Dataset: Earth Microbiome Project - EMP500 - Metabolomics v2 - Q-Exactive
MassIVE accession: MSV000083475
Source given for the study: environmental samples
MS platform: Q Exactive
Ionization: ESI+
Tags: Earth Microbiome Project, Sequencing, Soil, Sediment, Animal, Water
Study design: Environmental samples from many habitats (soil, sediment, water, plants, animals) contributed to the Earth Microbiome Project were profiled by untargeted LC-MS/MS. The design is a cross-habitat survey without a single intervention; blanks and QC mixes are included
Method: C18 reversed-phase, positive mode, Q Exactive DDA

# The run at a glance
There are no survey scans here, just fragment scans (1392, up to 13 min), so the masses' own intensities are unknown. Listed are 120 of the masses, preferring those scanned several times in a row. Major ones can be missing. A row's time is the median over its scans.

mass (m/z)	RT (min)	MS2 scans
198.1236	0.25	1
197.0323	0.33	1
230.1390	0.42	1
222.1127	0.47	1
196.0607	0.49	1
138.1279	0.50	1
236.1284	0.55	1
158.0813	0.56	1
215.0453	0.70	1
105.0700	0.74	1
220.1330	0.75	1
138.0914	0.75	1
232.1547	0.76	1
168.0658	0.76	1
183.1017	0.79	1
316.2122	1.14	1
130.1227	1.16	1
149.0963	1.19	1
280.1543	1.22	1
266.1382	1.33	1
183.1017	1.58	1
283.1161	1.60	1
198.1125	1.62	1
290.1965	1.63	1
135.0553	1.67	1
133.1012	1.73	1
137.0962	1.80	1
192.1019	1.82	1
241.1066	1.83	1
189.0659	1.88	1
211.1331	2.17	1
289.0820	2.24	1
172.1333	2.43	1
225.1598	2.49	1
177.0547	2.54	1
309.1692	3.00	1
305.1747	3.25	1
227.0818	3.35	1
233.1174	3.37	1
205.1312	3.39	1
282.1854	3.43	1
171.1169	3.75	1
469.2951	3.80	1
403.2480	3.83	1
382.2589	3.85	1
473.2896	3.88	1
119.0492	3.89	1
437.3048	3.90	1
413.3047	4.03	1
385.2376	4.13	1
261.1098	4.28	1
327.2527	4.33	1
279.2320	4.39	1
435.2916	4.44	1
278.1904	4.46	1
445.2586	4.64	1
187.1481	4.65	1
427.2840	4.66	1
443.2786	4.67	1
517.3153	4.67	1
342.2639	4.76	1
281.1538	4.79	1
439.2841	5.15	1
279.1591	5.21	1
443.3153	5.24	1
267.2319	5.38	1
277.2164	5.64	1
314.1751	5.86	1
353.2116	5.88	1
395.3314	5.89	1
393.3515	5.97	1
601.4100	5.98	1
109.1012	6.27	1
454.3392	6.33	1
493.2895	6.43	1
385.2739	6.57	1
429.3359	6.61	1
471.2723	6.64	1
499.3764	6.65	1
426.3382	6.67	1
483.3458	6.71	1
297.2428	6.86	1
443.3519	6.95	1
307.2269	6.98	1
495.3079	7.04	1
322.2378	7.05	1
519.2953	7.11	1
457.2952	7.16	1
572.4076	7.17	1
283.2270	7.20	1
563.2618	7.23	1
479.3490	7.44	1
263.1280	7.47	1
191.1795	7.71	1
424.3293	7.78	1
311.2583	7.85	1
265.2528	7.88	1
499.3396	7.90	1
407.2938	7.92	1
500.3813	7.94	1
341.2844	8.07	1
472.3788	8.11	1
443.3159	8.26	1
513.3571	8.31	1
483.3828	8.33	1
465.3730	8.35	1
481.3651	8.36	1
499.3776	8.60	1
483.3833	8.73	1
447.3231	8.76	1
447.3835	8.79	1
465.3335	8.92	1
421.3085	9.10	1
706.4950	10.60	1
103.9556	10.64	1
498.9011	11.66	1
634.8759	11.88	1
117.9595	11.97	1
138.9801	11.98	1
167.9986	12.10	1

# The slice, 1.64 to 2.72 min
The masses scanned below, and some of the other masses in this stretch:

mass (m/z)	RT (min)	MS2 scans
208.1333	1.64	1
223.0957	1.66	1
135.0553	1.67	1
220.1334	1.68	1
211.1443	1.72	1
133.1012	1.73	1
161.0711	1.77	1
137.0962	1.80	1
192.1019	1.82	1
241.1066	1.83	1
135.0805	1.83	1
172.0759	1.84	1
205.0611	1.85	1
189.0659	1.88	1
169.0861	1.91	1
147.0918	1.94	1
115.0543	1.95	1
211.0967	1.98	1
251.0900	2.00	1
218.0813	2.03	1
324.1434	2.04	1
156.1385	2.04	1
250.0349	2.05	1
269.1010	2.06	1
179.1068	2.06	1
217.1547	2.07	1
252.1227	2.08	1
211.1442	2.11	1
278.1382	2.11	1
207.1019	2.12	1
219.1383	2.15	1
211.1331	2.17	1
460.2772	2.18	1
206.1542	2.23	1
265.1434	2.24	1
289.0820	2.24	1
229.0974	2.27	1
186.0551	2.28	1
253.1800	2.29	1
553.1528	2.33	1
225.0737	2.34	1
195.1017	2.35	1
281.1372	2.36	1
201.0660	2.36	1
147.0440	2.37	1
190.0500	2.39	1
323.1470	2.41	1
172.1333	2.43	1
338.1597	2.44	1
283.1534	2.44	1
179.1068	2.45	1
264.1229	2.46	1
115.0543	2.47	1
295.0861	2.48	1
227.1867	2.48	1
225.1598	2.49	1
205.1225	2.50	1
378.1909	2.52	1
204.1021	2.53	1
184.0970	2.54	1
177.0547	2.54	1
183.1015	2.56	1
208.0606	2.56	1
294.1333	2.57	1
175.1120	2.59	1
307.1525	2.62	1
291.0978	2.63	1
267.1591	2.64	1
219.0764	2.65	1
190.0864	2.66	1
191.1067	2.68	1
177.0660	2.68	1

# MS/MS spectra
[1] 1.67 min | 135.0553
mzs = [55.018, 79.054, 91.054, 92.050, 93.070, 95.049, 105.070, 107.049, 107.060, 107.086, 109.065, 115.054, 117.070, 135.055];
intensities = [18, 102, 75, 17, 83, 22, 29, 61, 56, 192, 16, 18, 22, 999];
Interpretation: C7H7N2O+; most likely C7H6N2O as [M+H]+. No structure assigned.

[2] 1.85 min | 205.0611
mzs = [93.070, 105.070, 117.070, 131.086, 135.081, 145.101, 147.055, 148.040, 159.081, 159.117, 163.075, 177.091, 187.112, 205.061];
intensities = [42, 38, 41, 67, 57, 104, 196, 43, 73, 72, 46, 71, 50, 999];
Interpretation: Best ion formula, uncertain: C10H9N2O3+. This ion alone may not settle the call.

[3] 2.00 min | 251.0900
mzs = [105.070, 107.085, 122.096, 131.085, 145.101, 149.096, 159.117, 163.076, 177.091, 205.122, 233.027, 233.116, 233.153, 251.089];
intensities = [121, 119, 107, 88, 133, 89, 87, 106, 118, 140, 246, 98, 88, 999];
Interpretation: Best ion formula, uncertain: C11H16NaO5+. This ion alone may not settle the call.

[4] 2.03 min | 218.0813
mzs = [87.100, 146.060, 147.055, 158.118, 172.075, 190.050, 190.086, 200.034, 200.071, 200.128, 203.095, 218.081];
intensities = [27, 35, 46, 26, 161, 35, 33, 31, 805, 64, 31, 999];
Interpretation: The ion is C12H12NO3+.
Assigned peaks:
- 146.060 C9H8NO+ (loss of C3H4O2)
- 172.075 C11H10NO+ (loss of CH2O2)
- 190.050 C10H8NO3+ (loss of C2H4)
- 190.086 C11H12NO2+ (loss of CO)
- 200.071 C12H10NO2+ (loss of H2O)
- 218.081 precursor

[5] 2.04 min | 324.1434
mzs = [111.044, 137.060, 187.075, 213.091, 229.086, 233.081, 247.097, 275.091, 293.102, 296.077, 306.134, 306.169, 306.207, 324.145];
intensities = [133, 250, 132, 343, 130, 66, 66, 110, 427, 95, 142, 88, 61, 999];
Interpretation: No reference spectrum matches. Tentative formulas, best first: C16H22NO6+ 0.89. The first would be C16H21NO6 as [M+H]+. If C16H22NO6+: assigned ions: 306.134 C16H20NO5+, 293.102 C15H17O6+, 275.091 C15H15O5+, 247.097 C14H15O4+, 233.081 C13H13O4+, 229.086 C14H13O3+, 213.091 C14H13O2+, 187.075 C12H11O2+, 137.060 C8H9O2+, 111.044 C6H7O2+. Losses from the precursor: H2O to 306.134, CH5N to 293.102, C3H9NO2 to 233.081.

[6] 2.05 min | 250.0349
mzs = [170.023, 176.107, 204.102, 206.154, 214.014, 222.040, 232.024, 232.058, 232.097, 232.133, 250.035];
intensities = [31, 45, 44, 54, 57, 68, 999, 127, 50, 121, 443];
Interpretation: Best ion formula, uncertain: C11H8NO6+.
Assigned peaks:
- 222.040 C10H8NO5+ (loss of CO)
- 232.024 C11H6NO5+ (loss of H2O)
- 250.035 precursor

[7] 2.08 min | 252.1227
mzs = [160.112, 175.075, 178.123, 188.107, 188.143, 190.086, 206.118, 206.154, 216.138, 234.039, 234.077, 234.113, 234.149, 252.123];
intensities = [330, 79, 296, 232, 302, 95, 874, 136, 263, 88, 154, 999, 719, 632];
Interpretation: C13H18NO4+; most likely C13H17NO4 as [M+H]+. No structure assigned.
Assigned peaks:
- 160.112 C11H14N+ (loss of C2H4O4)
- 175.075 C11H11O2+ (loss of C2H7NO2)
- 178.123 C11H16NO+ (loss of C2H2O3)
- 188.107 C12H14NO+ (loss of CH2O2 + H2O)
- 190.086 C11H12NO2+ (loss of C2H6O2)
- 206.118 C12H16NO2+ (loss of CH2O2)
- 234.113 C13H16NO3+ (loss of H2O)
- 252.123 precursor

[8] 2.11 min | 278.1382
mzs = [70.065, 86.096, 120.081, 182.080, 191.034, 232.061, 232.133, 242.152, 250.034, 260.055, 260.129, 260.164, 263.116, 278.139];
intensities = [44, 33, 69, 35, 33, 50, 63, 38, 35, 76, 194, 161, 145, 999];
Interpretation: Best ion formula, uncertain: C15H20NO4+.

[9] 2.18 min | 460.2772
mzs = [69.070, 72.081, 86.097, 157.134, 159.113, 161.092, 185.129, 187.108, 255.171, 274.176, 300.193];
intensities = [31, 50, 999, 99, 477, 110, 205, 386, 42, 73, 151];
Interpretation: C20H38N5O7+; most likely C20H37N5O7 as [M+H]+. No structure assigned. Likely class: Carboxylic acids and derivatives.
Assigned peaks:
- 72.081 C4H10N+
- 86.097 C5H12N+
- 157.134 C8H17N2O+
- 161.092 C6H13N2O3+
- 185.129 C9H17N2O2+
- 187.108 C8H15N2O3+
- 255.171 C13H23N2O3+
- 274.176 C12H24N3O4+
- 300.193 C14H26N3O4+
Structure candidates for C20H37N5O7 [M+H]+, most likely first:
- 11% CCC(C)C(NC(=O)C(NC(=O)C(N)CO)C(C)C)C(=O)NC(C)C(=O)NC(C)C(=O)O (in silico)
- 89% something else

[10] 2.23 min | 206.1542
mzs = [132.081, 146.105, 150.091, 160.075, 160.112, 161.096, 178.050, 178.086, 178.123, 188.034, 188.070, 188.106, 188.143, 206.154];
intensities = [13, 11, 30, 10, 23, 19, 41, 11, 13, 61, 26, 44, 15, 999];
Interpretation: Best ion formula, uncertain: C13H20NO+.

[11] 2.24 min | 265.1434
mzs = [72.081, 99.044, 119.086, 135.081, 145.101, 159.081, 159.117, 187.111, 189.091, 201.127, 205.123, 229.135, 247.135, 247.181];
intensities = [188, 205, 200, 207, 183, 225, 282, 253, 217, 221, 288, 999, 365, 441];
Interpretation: The ion is C15H21O4+.
Assigned peaks:
- 99.044 C5H7O2+
- 119.086 C9H11+
- 135.081 C9H11O+
- 159.081 C11H11O+
- 187.111 C13H15O+ (loss of C2H6O3)
- 189.091 C12H13O2+ (loss of C3H8O2)
- 201.127 C14H17O+ (loss of CH2O2 + H2O)
- 205.123 C13H17O2+ (loss of C2H4O2)

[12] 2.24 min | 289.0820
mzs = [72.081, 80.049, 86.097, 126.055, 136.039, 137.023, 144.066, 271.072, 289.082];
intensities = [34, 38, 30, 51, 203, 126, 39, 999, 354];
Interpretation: C14H13N2O5+; most likely C14H12N2O5 as [M+H]+. No structure assigned. Likely class: Benzene and substituted derivatives.
Assigned peaks:
- 126.055 C6H8NO2+
- 136.039 C7H6NO2+
- 137.023 C7H5O3+
- 271.072 C14H11N2O4+ (loss of H2O)
- 289.082 precursor
Structure candidates for C14H12N2O5 [M+H]+, most likely first:
- 29% Cn1ccc(C(=O)Nc2ccc(O)c(C(=O)O)c2)cc1=O
- 4% Cc1cc(C(=O)Nc2ccc(C(=O)O)c(O)c2)cc(=O)[nH]1
- 67% something else

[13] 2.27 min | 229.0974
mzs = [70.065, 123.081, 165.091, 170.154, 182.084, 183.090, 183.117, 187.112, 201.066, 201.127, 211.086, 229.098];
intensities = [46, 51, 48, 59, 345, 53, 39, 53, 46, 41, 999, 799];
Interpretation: C13H13N2O2+; most likely C13H12N2O2 as [M+H]+. No structure assigned.
Assigned peaks:
- 70.065 C4H8N+
- 182.084 C12H10N2+•
- 201.066 C11H9N2O2+ (loss of C2H4)
- 211.086 C13H11N2O+ (loss of H2O)
- 229.098 precursor
Structure candidates for C13H12N2O2 [M+H]+, most likely first:
- 18% 2-(2-aminoanilino)benzoic acid, Nc1ccccc1Nc1ccccc1C(=O)O
- 9% 1-(9H-pyrido[3,4-b]indol-1-yl)ethane-1,2-diol, OCC(O)c1nccc2c1[nH]c1ccccc12
- 9% 9-amino-1,2-dihydroacridine-1,2-diol, Nc1c2c(nc3ccccc13)C=CC(O)C2O
- 64% something else

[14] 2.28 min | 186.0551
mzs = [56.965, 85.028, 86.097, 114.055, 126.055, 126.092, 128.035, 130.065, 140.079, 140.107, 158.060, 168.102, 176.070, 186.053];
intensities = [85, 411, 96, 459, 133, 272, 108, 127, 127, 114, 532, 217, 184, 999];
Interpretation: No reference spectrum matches. Tentative formulas, best first: C11H8NO2+ 0.53. If C11H8NO2+: fragment formulas: 158.060 C10H8NO+, 130.065 C9H8N+. Losses from the precursor: CO to 158.060.

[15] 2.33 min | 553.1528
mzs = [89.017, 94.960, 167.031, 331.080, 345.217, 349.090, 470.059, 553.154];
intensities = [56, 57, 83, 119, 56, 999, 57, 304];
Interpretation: Best ion formula, uncertain: C23H30NaO14+.
Assigned peaks:
- 167.031 C6H8NaO4+
- 331.080 C15H16NaO7+
- 349.090 C15H18NaO8+
- 553.154 precursor

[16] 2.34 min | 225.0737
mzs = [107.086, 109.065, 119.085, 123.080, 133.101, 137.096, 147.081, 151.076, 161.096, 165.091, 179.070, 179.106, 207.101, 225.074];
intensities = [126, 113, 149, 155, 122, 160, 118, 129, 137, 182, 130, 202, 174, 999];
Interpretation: Best ion formula, uncertain: C9H14NaO5+.
Assigned peaks:
- 107.086 C8H11+
- 109.065 C7H9O+
- 123.080 C8H11O+
- 151.076 C9H11O2+
- 225.074 precursor

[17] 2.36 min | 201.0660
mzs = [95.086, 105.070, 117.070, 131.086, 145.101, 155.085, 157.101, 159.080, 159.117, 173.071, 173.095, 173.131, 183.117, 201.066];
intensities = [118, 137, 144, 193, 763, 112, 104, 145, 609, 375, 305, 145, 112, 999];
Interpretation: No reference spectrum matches. No confident formula. Losses from the precursor: CO to 173.071. Fragments with one fitting formula: 117.070 C9H9+, 105.070 C8H9+, 95.086 C7H11+.

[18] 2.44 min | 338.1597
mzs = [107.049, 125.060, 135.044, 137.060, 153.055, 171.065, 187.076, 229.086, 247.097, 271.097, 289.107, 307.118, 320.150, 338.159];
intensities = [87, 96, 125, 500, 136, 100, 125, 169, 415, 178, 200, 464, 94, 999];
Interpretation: The ion is C17H24NO6+.
Assigned peaks:
- 107.049 C7H7O+
- 125.060 C7H9O2+
- 135.044 C8H7O2+
- 137.060 C8H9O2+
- 153.055 C8H9O3+
- 171.065 C8H11O4+
- 187.076 C12H11O2+
- 229.086 C14H13O3+
- 247.097 C14H15O4+ (loss of C3H9NO2)
- 271.097 C16H15O4+
- 289.107 C16H17O5+
- 307.118 C16H19O6+ (loss of CH5N)
- 320.150 C17H22NO5+ (loss of H2O)
- 338.159 precursor

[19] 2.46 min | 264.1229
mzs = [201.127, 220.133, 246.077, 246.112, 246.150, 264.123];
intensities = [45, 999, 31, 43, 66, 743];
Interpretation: The ion is C14H18NO4+.
Assigned peaks:
- 220.133 C13H18NO2+ (loss of CO2)
- 246.112 C14H16NO3+ (loss of H2O)
- 264.123 precursor
Structure candidates for C14H17NO4 [M+H]+, most likely first:
- 12% CCC1(O)C(=O)OCc2c1cc1n(c2=O)CCCC1 (in silico)
- 5% CCC1(O)C(=O)OCc2c1c(C)c1n(c2=O)CCC1
- 4% CCC1(OC)C(=O)OCc2c1cc1n(c2=O)CCC1
- 79% something else

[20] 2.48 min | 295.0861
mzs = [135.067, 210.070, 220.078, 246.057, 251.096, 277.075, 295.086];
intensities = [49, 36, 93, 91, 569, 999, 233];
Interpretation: C12H15N4O3S+; most likely C12H14N4O3S as [M+H]+. No structure assigned.
Assigned peaks:
- 135.067 C6H7N4+
- 251.096 C11H15N4OS+ (loss of CO2)
- 277.075 C12H13N4O2S+ (loss of H2O)
- 295.086 precursor

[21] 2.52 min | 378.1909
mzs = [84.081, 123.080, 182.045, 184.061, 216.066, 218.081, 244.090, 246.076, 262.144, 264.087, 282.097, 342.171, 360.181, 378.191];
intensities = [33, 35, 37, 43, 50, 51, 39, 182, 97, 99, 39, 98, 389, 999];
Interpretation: C20H28NO6+; most likely C20H27NO6 as [M+H]+. No structure assigned.
Assigned peaks:
- 84.081 C5H10N+
- 123.080 C8H11O+
- 182.045 C8H8NO4+
- 184.061 C8H10NO4+
- 216.066 C12H10NO3+
- 218.081 C12H12NO3+
- 246.076 C13H12NO4+
- 262.144 C15H20NO3+
- 264.087 C13H14NO5+
- 282.097 C13H16NO6+ (loss of C7H12)
- 342.171 C20H24NO4+ (loss of 2 H2O)
- 360.181 C20H26NO5+ (loss of H2O)
- 378.191 precursor

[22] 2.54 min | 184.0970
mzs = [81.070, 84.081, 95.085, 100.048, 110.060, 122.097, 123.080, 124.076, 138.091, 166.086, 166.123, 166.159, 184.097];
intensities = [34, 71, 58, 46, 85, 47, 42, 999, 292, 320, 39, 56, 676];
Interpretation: C9H14NO3+; most likely C9H13NO3 as [M+H]+. No structure assigned.
Assigned peaks:
- 84.081 C5H10N+
- 95.085 C7H11+ (loss of C2H3NO3)
- 110.060 C6H8NO+ (loss of C3H6O2)
- 122.097 C8H12N+ (loss of CH2O3)
- 123.080 C8H11O+ (loss of CH3NO2)
- 124.076 C7H10NO+ (loss of C2H4O2)
- 138.091 C8H12NO+ (loss of CH2O2)
- 166.086 C9H12NO2+ (loss of H2O)
- 184.097 precursor
Structure candidates for C9H13NO3 [M+H]+, most likely first:
- 7% CC1(C)OC(=O)C2C(=O)NCCC21
- 4% O=C(O)CC12CCCN1C(=O)CC2 (in silico)
- 89% something else

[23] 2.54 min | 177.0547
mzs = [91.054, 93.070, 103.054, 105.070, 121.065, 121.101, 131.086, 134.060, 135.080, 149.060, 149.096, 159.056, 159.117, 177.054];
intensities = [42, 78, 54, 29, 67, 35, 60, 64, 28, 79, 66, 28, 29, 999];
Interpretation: The ion is C10H9O3+.
Assigned peaks:
- 91.054 C7H7+ (loss of C3H2O3)
- 93.070 C7H9+ (loss of C3O3)
- 103.054 C8H7+ (loss of C2H2O3)
- 105.070 C8H9+ (loss of C2O3)
- 121.065 C8H9O+ (loss of C2O2)
- 149.060 C9H9O2+ (loss of CO)
- 177.054 precursor
Structure candidates for C10H8O3 [M+H]+, most likely first:
- 10% 4-Methylumbelliferone, Cc1cc(=O)oc2cc(O)ccc12
- 5% 7-hydroxy-3-methyl-2H-chromen-2-one, Cc1cc2ccc(O)cc2oc1=O
- 3% Erythrocentaurin, O=Cc1cccc2c1CCOC2=O
- 82% something else

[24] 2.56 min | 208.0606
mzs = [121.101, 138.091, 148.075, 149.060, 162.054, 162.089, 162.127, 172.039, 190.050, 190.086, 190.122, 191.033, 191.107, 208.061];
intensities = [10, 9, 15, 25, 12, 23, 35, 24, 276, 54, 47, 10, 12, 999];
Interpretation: C10H10NO4+; most likely C10H9NO4 as [M+H]+. No structure assigned.
Assigned peaks:
- 149.060 C9H9O2+ (loss of CHNO2)
- 162.054 C9H8NO2+ (loss of CH2O2)
- 172.039 C10H6NO2+ (loss of 2 H2O)
- 190.050 C10H8NO3+ (loss of H2O)
- 208.061 precursor

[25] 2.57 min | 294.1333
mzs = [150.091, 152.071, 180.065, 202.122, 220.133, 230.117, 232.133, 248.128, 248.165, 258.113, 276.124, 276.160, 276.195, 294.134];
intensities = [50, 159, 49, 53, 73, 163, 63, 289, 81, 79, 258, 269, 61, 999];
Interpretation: The ion is C15H20NO5+.
Assigned peaks:
- 150.091 C9H12NO+
- 152.071 C8H10NO2+
- 180.065 C9H10NO3+
- 220.133 C13H18NO2+ (loss of C2H2O3)
- 230.117 C14H16NO2+ (loss of CH2O2 + H2O)
- 232.133 C14H18NO2+ (loss of CH2O3)
- 248.128 C14H18NO3+ (loss of CH2O2)
- 258.113 C15H16NO3+ (loss of 2 H2O)
- 276.124 C15H18NO4+ (loss of H2O)
- 294.134 precursor

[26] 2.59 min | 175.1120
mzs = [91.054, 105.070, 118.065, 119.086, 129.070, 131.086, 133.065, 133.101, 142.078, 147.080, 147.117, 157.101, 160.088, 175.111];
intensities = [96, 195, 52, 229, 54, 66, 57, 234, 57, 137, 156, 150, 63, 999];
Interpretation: The ion is C12H15O+.
Assigned peaks:
- 91.054 C7H7+ (loss of C5H8O)
- 105.070 C8H9+ (loss of C4H6O)
- 119.086 C9H11+ (loss of C3H4O)
- 129.070 C10H9+ (loss of C2H6O)
- 133.065 C9H9O+ (loss of C3H6)
- 142.078 C11H10+•
- 147.080 C10H11O+ (loss of C2H4)
- 160.088 C11H12O+•
- 175.111 precursor

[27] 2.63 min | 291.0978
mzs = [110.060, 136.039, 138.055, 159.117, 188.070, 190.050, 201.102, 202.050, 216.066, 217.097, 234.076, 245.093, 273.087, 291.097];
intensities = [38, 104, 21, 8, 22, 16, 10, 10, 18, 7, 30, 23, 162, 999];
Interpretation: C14H15N2O5+; most likely C14H14N2O5 as [M+H]+. No structure assigned.
Assigned peaks:
- 110.060 C6H8NO+
- 136.039 C7H6NO2+
- 138.055 C7H8NO2+
- 188.070 C11H10NO2+
- 190.050 C10H8NO3+
- 201.102 C12H13N2O+ (loss of C2H2O4)
- 202.050 C11H8NO3+ (loss of C3H7NO2)
- 216.066 C12H10NO3+ (loss of C2H5NO2)
- 217.097 C12H13N2O2+ (loss of C2H2O3)
- 234.076 C12H12NO4+ (loss of C2H3NO)
- 273.087 C14H13N2O4+ (loss of H2O)
- 291.097 precursor
Structure candidates for C14H14N2O5 [M+H]+, most likely first:
- 28% Cc1noc(C)c1CC(=O)Nc1ccc(C(=O)O)c(O)c1
- 4% Cc1noc(C)c1CC(=O)Nc1ccc(O)c(C(=O)O)c1
- 68% something else

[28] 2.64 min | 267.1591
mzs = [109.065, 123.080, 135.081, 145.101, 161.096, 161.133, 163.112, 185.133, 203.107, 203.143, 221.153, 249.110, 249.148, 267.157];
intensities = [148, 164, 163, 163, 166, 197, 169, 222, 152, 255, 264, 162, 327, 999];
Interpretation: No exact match. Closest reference: artemisinin, CC1CCC2C(C)C(=O)OC3OC4(C)CCC1C32OO4 ([M+H-H2O]+ 265.1434), shifted by +2.0157 (+H2). Ion formula C15H23O4+. Treat the relationship as a lead only.
Assigned peaks:
- 109.065 C7H9O+
- 123.080 C8H11O+
- 135.081 C9H11O+
- 161.096 C11H13O+
- 163.112 C11H15O+
- 185.133 C14H17+
- 203.143 C14H19O+ (loss of CH2O2 + H2O)
- 221.153 C14H21O2+ (loss of CH2O2)
- 249.148 C15H21O3+ (loss of H2O)
- 267.157 precursor

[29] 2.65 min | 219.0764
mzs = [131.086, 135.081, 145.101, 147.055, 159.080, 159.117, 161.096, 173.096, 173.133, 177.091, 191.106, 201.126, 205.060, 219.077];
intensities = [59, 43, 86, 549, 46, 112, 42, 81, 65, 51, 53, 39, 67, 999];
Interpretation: C11H11N2O3+; most likely C11H10N2O3 as [M+H]+. No structure assigned.
Assigned peaks:
- 135.081 C9H11O+ (loss of C2N2O2)
- 147.055 C8H7N2O+ (loss of C3H4O2)
- 219.077 precursor

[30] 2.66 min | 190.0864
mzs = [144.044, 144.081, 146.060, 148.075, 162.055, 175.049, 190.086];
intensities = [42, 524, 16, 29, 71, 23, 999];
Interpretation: C11H12NO2+; most likely C11H11NO2 as [M+H]+. No structure assigned.
Assigned peaks:
- 144.044 C9H6NO+ (loss of C2H6O)
- 144.081 C10H10N+ (loss of CH2O2)
- 148.075 C9H10NO+ (loss of C2H2O)
- 162.055 C9H8NO2+ (loss of C2H4)
- 190.086 precursor
Structure candidates for C11H11NO2 [M+H]+, most likely first:
- 51% 2-hydroxy-1-(1H-indol-3-yl)propan-1-one, CC(O)C(=O)c1c[nH]c2ccccc12
- 49% something else

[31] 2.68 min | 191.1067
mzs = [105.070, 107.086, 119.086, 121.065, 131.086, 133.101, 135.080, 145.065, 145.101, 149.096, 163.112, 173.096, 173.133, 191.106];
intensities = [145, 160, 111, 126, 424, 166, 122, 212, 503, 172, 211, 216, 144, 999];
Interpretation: The ion is C12H15O2+.
Assigned peaks:
- 105.070 C8H9+ (loss of C4H6O2)
- 107.086 C8H11+ (loss of C4H4O2)
- 119.086 C9H11+ (loss of C3H4O2)
- 121.065 C8H9O+ (loss of C4H6O)
- 135.080 C9H11O+ (loss of C3H4O)
- 145.065 C10H9O+ (loss of C2H6O)
- 149.096 C10H13O+ (loss of C2H2O)
- 163.112 C11H15O+ (loss of CO)
- 173.096 C12H13O+ (loss of H2O)
- 191.106 precursor

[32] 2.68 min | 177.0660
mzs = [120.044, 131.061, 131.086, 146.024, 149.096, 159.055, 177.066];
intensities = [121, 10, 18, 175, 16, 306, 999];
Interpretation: C9H9N2O2+; most likely C9H8N2O2 as [M+H]+. No structure assigned. Likely class: Diazanaphthalenes.
Assigned peaks:
- 120.044 C7H6NO+ (loss of C2H3NO)
- 159.055 C9H7N2O+ (loss of H2O)
- 177.066 precursor
Structure candidates for C9H8N2O2 [M+H]+, most likely first:
- 41% 3-methyl-1H-quinazoline-2,4-dione, Cn1c(=O)[nH]c2ccccc2c1=O
- 5% 2-(methylamino)-3,1-benzoxazin-4-one, CNc1nc2ccccc2c(=O)o1
- 54% something else

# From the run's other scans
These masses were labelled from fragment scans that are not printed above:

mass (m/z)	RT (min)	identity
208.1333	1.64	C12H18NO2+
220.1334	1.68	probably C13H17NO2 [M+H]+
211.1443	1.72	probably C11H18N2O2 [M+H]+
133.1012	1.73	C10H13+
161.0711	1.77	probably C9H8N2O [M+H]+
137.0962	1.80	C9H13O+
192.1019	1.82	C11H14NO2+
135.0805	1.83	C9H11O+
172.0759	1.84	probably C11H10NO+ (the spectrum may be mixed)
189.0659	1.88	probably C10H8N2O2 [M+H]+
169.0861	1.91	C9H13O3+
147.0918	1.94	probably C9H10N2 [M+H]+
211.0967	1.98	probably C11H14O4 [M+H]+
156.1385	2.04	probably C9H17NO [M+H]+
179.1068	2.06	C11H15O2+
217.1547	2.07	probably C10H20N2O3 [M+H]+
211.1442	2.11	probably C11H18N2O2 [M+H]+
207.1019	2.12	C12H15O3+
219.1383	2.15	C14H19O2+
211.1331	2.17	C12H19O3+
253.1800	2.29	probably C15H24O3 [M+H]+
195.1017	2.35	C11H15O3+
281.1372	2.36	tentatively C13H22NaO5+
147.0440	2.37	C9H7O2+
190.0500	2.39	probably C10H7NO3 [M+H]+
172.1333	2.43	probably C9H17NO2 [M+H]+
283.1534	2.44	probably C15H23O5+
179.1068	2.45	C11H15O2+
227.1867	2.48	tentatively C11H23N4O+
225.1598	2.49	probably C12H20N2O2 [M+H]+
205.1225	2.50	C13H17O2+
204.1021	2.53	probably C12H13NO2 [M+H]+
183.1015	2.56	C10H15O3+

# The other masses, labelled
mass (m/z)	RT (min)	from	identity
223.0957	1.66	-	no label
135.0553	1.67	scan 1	probably C7H6N2O [M+H]+
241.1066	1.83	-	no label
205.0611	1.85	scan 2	tentatively C10H9N2O3+
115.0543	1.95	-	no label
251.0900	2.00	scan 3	tentatively C11H16NaO5+
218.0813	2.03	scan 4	C12H12NO3+
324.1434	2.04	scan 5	no label
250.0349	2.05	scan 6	tentatively C11H8NO6+
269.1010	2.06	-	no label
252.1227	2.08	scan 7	probably C13H17NO4 [M+H]+
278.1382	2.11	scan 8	tentatively C15H20NO4+
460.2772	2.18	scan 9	probably C20H37N5O7 [M+H]+
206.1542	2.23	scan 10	tentatively C13H20NO+
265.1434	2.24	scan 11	C15H21O4+
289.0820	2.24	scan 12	probably C14H12N2O5 [M+H]+
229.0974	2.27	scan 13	probably C13H12N2O2 [M+H]+
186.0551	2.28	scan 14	no label
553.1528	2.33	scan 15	tentatively C23H30NaO14+
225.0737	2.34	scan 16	tentatively C9H14NaO5+
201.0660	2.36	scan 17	no label
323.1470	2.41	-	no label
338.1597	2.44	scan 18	C17H24NO6+
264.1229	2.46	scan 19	C14H18NO4+
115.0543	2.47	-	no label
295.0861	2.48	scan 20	probably C12H14N4O3S [M+H]+
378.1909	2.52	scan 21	probably C20H27NO6 [M+H]+
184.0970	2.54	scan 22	probably C9H13NO3 [M+H]+
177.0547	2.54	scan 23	C10H9O3+
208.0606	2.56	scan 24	probably C10H9NO4 [M+H]+
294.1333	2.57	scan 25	C15H20NO5+
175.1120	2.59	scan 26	C12H15O+
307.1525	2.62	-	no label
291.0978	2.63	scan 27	probably C14H14N2O5 [M+H]+
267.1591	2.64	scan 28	C15H23O4+
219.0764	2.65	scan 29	probably C11H10N2O3 [M+H]+
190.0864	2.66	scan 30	probably C11H11NO2 [M+H]+
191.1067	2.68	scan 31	C12H15O2+
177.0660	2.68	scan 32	probably C9H8N2O2 [M+H]+